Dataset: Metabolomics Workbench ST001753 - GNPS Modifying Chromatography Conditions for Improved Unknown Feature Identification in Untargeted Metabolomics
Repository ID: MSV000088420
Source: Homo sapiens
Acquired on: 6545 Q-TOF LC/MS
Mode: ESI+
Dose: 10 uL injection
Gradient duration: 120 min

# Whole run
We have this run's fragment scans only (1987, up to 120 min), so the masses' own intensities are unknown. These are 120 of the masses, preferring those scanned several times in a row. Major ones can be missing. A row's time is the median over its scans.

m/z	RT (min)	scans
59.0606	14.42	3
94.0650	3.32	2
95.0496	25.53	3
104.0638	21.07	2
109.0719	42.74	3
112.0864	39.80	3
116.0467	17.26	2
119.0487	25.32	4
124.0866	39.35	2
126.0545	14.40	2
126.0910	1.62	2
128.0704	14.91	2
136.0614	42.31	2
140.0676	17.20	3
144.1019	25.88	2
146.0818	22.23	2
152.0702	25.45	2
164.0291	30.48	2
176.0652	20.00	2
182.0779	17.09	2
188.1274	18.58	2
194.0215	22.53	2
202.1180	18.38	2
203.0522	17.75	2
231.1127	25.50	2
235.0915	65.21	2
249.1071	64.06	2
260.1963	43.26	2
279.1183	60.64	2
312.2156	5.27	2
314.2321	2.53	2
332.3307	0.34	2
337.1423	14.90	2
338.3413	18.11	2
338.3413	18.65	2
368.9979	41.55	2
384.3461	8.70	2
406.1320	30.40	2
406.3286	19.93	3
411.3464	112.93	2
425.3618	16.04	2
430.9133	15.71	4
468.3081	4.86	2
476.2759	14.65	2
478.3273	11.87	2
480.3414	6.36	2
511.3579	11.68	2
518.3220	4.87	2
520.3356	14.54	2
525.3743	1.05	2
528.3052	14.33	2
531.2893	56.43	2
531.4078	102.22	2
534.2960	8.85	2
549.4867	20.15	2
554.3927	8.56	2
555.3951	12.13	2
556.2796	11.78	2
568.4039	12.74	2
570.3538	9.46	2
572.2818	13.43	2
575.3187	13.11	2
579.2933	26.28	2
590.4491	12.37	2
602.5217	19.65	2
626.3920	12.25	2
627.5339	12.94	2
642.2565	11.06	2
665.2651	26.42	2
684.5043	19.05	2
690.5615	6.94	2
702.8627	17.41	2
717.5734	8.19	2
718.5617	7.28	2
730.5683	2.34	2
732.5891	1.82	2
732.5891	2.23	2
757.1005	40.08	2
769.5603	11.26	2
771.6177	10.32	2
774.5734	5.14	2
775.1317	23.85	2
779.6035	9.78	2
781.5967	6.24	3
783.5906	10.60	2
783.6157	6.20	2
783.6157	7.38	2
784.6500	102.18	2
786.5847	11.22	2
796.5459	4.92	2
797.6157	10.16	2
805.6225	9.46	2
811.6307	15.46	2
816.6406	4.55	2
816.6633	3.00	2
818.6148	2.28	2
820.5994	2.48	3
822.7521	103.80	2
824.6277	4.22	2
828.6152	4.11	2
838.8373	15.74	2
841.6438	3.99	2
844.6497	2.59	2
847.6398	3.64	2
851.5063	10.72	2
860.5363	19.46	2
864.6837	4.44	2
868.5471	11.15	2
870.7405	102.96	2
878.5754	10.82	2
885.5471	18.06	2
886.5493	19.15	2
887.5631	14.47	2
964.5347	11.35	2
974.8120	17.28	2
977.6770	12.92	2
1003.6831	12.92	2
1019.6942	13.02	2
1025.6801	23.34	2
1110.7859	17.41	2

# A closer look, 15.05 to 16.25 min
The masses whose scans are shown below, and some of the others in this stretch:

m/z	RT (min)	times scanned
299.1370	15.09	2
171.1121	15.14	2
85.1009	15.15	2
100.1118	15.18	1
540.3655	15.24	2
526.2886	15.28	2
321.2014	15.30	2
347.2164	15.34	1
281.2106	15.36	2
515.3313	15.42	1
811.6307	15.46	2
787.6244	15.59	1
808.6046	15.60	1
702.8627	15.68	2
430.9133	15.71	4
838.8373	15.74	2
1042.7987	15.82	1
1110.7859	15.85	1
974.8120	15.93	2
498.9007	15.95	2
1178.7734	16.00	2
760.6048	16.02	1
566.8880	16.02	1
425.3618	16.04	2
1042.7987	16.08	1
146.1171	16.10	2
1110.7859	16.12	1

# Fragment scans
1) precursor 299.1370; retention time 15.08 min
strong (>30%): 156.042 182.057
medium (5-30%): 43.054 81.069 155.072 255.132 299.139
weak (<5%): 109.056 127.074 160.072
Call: Fragments with one fitting formula: 81.069 C6H9+, 43.054 C3H7+.

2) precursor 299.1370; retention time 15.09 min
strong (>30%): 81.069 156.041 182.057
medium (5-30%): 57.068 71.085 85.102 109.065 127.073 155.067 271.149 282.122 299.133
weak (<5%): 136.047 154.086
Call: Fragments with one fitting formula: 109.065 C7H9O+, 85.102 C6H13+, 81.069 C6H9+, 71.085 C5H11+.

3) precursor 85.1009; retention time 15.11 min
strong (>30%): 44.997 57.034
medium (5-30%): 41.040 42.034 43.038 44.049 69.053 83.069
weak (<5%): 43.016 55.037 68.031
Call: Best ion formula, uncertain: C6H13+. Much of the strong signal is not assigned to this ion.

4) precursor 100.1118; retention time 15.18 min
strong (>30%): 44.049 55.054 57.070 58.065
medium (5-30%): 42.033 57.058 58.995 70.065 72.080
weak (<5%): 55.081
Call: C6H14N+; most likely C6H13N as [M+H]+. No structure assigned. (p = 0.83).
Peak formulas, by exact mass: 72.080 = C4H10N+ loss of C2H4; 70.065 = C4H8N+ loss of C2H6; 58.065 = C3H8N+ loss of C3H6; 57.070 = C4H9+ loss of C2H5N; 55.054 = C4H7+ loss of C2H7N; 44.049 = C2H6N+ loss of C4H8; 42.033 = C2H4N+ loss of C4H10

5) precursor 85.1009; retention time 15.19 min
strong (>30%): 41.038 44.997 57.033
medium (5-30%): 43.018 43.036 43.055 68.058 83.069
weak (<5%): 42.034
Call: Best ion formula, uncertain: C6H13+. Much of the strong signal is not assigned to this ion.

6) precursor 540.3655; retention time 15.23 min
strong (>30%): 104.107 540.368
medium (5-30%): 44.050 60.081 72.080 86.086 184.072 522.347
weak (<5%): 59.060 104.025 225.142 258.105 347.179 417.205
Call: Best ion formula, uncertain: C26H55NO8P+. (p = 0.62).
Peak formulas, by exact mass: 540.368 = C26H55NO8P+ precursor; 184.072 = C5H15NO4P+; 104.107 = C5H14NO+; 72.080 = C4H10N+; 60.081 = C3H10N+; 44.050 = C2H6N+
Candidates, with the chance of each: CCCCCCCCCCCCCCCCOCC(COP(=O)([O-])OCC[N+](C)(C)C)OC(=O)OC as [M+H]+, p=0.05; CCCCCCCCCCCCCCCCCC(=O)C(OP(=O)([O-])OCC[N+](C)(C)C)C(CO)OO as [M+H]+, p=0.05; CCCCCCCCCCCCCCCCCC(=O)OCC(COP(=O)([O-])OCC[N+](C)(C)C)OO as [M+H]+, p=0.04; CCCCCCCCCCCCC(OP(=O)(O)OCC[N+](C)(C)C)C(CO)OCCCCC(=O)OC as [M]+, p=0.04; CCCCCCCCCCCCC(OP(=O)([O-])OCC[N+](C)(C)C)C(CO)OCCCCC(=O)OC as [M+H]+, p=0.03; none of these, p=0.79

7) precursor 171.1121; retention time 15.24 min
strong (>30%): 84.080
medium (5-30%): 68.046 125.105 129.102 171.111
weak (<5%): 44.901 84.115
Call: Ion formula C8H15N2O2+; adduct and structure open. (p = 1.00).
Peak formulas, by exact mass: 171.111 = C8H15N2O2+ precursor; 129.102 = C6H13N2O+ loss of C2H2O; 84.080 = C5H10N+ loss of C3H5NO2

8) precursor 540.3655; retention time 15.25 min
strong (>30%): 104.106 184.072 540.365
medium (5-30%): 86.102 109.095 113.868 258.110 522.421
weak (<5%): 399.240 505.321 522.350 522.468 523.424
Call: Fragments with one fitting formula: 104.106 C5H14NO+. Commonly read as 104.106 (choline), though other structures fit. Candidate ion formulas, none certain: C26H55NO8P+, score 0.27.

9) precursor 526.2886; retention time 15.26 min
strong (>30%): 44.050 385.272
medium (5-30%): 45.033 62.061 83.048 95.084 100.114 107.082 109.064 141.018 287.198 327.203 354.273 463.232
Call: lysophosphatidylethanolamine; LPE 22:6; C27H44NO7P; [M+H]+.
Peak formulas, by exact mass: 141.018 = C6H5O4+; 109.064 = C7H9O+; 62.061 = C2H8NO+; 45.033 = C2H5O+; 44.050 = C2H6N+

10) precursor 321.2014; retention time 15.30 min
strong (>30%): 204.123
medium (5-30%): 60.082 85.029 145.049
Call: Best ion formula, uncertain: C14H29N2O6+. (p = 0.67).
Peak formulas, by exact mass: 204.123 = C9H18NO4+ loss of C5H11NO2; 145.049 = C6H9O4+ loss of C8H20N2O2; 85.029 = C4H5O2+; 60.082 = C3H10N+

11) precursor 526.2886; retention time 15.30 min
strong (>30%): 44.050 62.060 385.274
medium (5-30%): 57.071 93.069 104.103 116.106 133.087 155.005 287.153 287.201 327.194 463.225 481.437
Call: The ion is best explained as C27H45NO7P+.
Peak formulas, by exact mass: 463.225 = C25H36O6P+; 385.274 = C25H37O3+ loss of C2H8NO4P; 287.201 = C19H27O2+; 287.153 = C17H21NO3+•; 116.106 = C6H14NO+; 93.069 = C7H9+; 62.060 = C2H8NO+; 57.071 = C4H9+; 44.050 = C2H6N+

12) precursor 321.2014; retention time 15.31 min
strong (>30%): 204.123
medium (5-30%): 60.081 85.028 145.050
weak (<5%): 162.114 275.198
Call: Best ion formula, uncertain: C14H29N2O6+. (p = 0.67).
Peak formulas, by exact mass: 204.123 = C9H18NO4+ loss of C5H11NO2; 145.050 = C6H9O4+ loss of C8H20N2O2; 85.028 = C4H5O2+; 60.081 = C3H10N+

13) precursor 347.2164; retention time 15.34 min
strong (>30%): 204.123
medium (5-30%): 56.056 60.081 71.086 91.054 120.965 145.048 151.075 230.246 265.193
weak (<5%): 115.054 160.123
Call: Fragments with one fitting formula: 91.054 C7H7+, 71.086 C5H11+, 60.081 C3H10N+. Candidate ion formulas, none certain: C16H31N2O6+, score 0.18.

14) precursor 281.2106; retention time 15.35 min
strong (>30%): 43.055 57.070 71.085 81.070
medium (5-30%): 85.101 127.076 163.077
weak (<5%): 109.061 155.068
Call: Ion formula C17H29O3+; adduct and structure open. (p = 0.99).
Peak formulas, by exact mass: 127.076 = C7H11O2+ loss of C10H18O; 85.101 = C6H13+ loss of C11H16O3; 81.070 = C6H9+; 71.085 = C5H11+; 57.070 = C4H9+; 43.055 = C3H7+

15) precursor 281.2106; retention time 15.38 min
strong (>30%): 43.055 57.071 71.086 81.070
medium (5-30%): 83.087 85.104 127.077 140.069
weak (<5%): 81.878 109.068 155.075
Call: Ion formula C17H29O3+; adduct and structure open. (p = 0.99).
Peak formulas, by exact mass: 81.070 = C6H9+; 71.086 = C5H11+; 57.071 = C4H9+; 43.055 = C3H7+

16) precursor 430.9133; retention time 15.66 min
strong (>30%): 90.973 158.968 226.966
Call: Likely salt cluster ion. A better scan would help confirm this. (p = 0.83)

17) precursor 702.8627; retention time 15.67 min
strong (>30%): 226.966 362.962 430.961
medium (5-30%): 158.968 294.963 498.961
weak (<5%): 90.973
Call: Likely salt cluster ion. A better scan would help confirm this. (p = 0.87)

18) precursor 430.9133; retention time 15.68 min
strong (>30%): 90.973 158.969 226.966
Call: Likely salt cluster ion. A better scan would help confirm this. (p = 0.82)

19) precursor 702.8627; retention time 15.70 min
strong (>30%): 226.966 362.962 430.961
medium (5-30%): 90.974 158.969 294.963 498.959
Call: Likely salt cluster ion. A better scan would help confirm this. (p = 0.87)

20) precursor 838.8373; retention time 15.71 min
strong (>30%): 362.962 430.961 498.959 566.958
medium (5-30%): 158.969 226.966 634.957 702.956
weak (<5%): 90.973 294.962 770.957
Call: Likely salt cluster ion. A better scan would help confirm this. (p = 0.91)

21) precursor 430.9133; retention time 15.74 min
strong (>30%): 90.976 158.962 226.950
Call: Likely salt cluster ion. (p = 0.84)

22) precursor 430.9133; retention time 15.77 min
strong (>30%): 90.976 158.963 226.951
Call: Likely salt cluster ion. (p = 0.84)

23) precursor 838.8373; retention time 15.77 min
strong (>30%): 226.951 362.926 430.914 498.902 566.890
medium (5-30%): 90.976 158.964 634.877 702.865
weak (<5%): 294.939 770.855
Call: Likely salt cluster ion. (p = 0.92)

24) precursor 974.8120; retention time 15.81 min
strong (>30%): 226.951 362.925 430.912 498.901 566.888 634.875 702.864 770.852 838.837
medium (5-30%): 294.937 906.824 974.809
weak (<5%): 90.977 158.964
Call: Likely salt cluster ion. (p = 0.73)

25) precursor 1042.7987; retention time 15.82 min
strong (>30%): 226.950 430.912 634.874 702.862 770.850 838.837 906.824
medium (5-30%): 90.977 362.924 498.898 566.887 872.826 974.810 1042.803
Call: Likely salt cluster ion. (p = 0.73)

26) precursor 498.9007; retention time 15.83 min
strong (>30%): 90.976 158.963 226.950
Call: Likely salt cluster ion. (p = 0.96)

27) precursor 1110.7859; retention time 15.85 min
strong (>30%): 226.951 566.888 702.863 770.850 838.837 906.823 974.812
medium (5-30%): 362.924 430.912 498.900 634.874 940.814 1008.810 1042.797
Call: Likely salt cluster ion. (p = 0.61)

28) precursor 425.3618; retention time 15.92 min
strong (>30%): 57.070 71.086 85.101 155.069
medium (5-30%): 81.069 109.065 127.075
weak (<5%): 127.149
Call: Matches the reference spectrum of DINCH. Formula C26H48O4, ion [M+H]+, structure CC(C)CCCCCCOC(=O)C1CCCCC1C(=O)OCCCCCCC(C)C.
Peak formulas, by exact mass: 155.069 = C8H11O3+; 127.149 = C9H19+ (piece *CCCCCCC(C)C); 127.075 = C7H11O2+; 109.065 = C7H9O+; 85.101 = C6H13+ (piece *CCCC(C)C); 81.069 = C6H9+; 71.086 = C5H11+ (piece *CCC(C)C); 57.070 = C4H9+ (piece *CC(C)C)

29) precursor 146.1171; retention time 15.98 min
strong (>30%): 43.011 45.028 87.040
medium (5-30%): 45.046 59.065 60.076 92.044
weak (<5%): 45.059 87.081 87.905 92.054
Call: Ion formula C7H16NO2+; adduct and structure open. Much of the strong signal is not assigned to this ion.

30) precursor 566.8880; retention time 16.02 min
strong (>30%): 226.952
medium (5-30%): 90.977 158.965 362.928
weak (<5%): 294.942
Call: Likely salt cluster ion. (p = 0.80)

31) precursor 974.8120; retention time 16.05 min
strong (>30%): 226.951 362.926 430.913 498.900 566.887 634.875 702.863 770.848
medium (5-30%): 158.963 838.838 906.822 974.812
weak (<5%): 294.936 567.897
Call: Likely salt cluster ion. (p = 0.73)

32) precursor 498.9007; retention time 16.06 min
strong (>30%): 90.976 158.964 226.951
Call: Likely salt cluster ion. (p = 0.96)

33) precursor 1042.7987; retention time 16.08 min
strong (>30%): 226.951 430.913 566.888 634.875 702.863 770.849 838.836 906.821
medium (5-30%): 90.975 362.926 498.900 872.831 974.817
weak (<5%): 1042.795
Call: Likely salt cluster ion. (p = 0.73)

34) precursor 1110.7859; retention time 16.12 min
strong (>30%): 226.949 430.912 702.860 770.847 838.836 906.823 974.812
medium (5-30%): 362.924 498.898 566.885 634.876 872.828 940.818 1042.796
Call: Likely salt cluster ion. (p = 0.61)

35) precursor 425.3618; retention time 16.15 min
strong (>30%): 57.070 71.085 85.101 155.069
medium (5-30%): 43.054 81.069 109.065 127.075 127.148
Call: Putatively DINCH (C26H48O4, [M+H]+): CC(C)CCCCCCOC(=O)C1CCCCC1C(=O)OCCCCCCC(C)C.
Peak formulas, by exact mass: 155.069 = C8H11O3+; 127.148 = C9H19+ (piece *CCCCCCC(C)C); 127.075 = C7H11O2+; 109.065 = C7H9O+; 85.101 = C6H13+ (piece *CCCC(C)C); 71.085 = C5H11+ (piece *CCC(C)C); 57.070 = C4H9+ (piece *CC(C)C)

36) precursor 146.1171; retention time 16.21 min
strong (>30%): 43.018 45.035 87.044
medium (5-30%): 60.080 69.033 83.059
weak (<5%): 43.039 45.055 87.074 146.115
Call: C7H16NO2+; most likely C7H16NO2 as [M]+. No structure assigned. (p = 0.87).
Peak formulas, by exact mass: 87.044 = C4H7O2+ loss of C3H9N; 69.033 = C4H5O+; 60.080 = C3H10N+ loss of C4H6O2; 45.035 = C2H5O+ loss of C5H11NO; 43.018 = C2H3O+ loss of C5H13NO
Candidates for C7H16NO2 [M]+, with the chance of each: Deoxycarnitine, C[N+](C)(C)CCCC(=O)O, p=0.48; Acetylcholine, CC(=O)OCC[N+](C)(C)C, p=0.10; none of these, p=0.42

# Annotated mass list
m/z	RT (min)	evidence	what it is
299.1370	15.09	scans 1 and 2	unknown
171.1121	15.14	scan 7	C8H15N2O2+
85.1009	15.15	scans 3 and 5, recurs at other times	tentatively C6H13+ (the spectrum may be mixed) (perhaps background, or a peak's tail)
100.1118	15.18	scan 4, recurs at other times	probably C6H13N [M+H]+ (perhaps background, or a peak's tail)
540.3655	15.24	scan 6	tentatively C26H55NO8P+
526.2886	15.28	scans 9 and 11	LPE 22:6, C27H44NO7P [M+H]+
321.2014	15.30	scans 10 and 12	tentatively C14H29N2O6+
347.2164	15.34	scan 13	unknown
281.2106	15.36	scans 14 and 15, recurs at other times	C17H29O3+ (perhaps background, or a peak's tail)
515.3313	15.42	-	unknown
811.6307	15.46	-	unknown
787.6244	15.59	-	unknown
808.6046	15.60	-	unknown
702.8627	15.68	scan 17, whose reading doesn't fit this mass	unknown
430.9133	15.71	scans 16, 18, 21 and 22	probably a salt cluster ion
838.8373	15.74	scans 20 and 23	probably a salt cluster ion
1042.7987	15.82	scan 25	probably a salt cluster ion
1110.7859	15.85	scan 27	probably a salt cluster ion
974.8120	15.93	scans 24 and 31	probably a salt cluster ion
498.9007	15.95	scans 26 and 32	probably a salt cluster ion
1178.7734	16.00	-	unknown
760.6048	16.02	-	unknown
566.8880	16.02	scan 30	probably a salt cluster ion
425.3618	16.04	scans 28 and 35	putatively DINCH, C26H48O4 [M+H]+, usually a lab contaminant
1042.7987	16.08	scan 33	probably a salt cluster ion
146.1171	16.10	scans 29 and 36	probably C7H16NO2 [M]+
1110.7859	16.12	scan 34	probably a salt cluster ion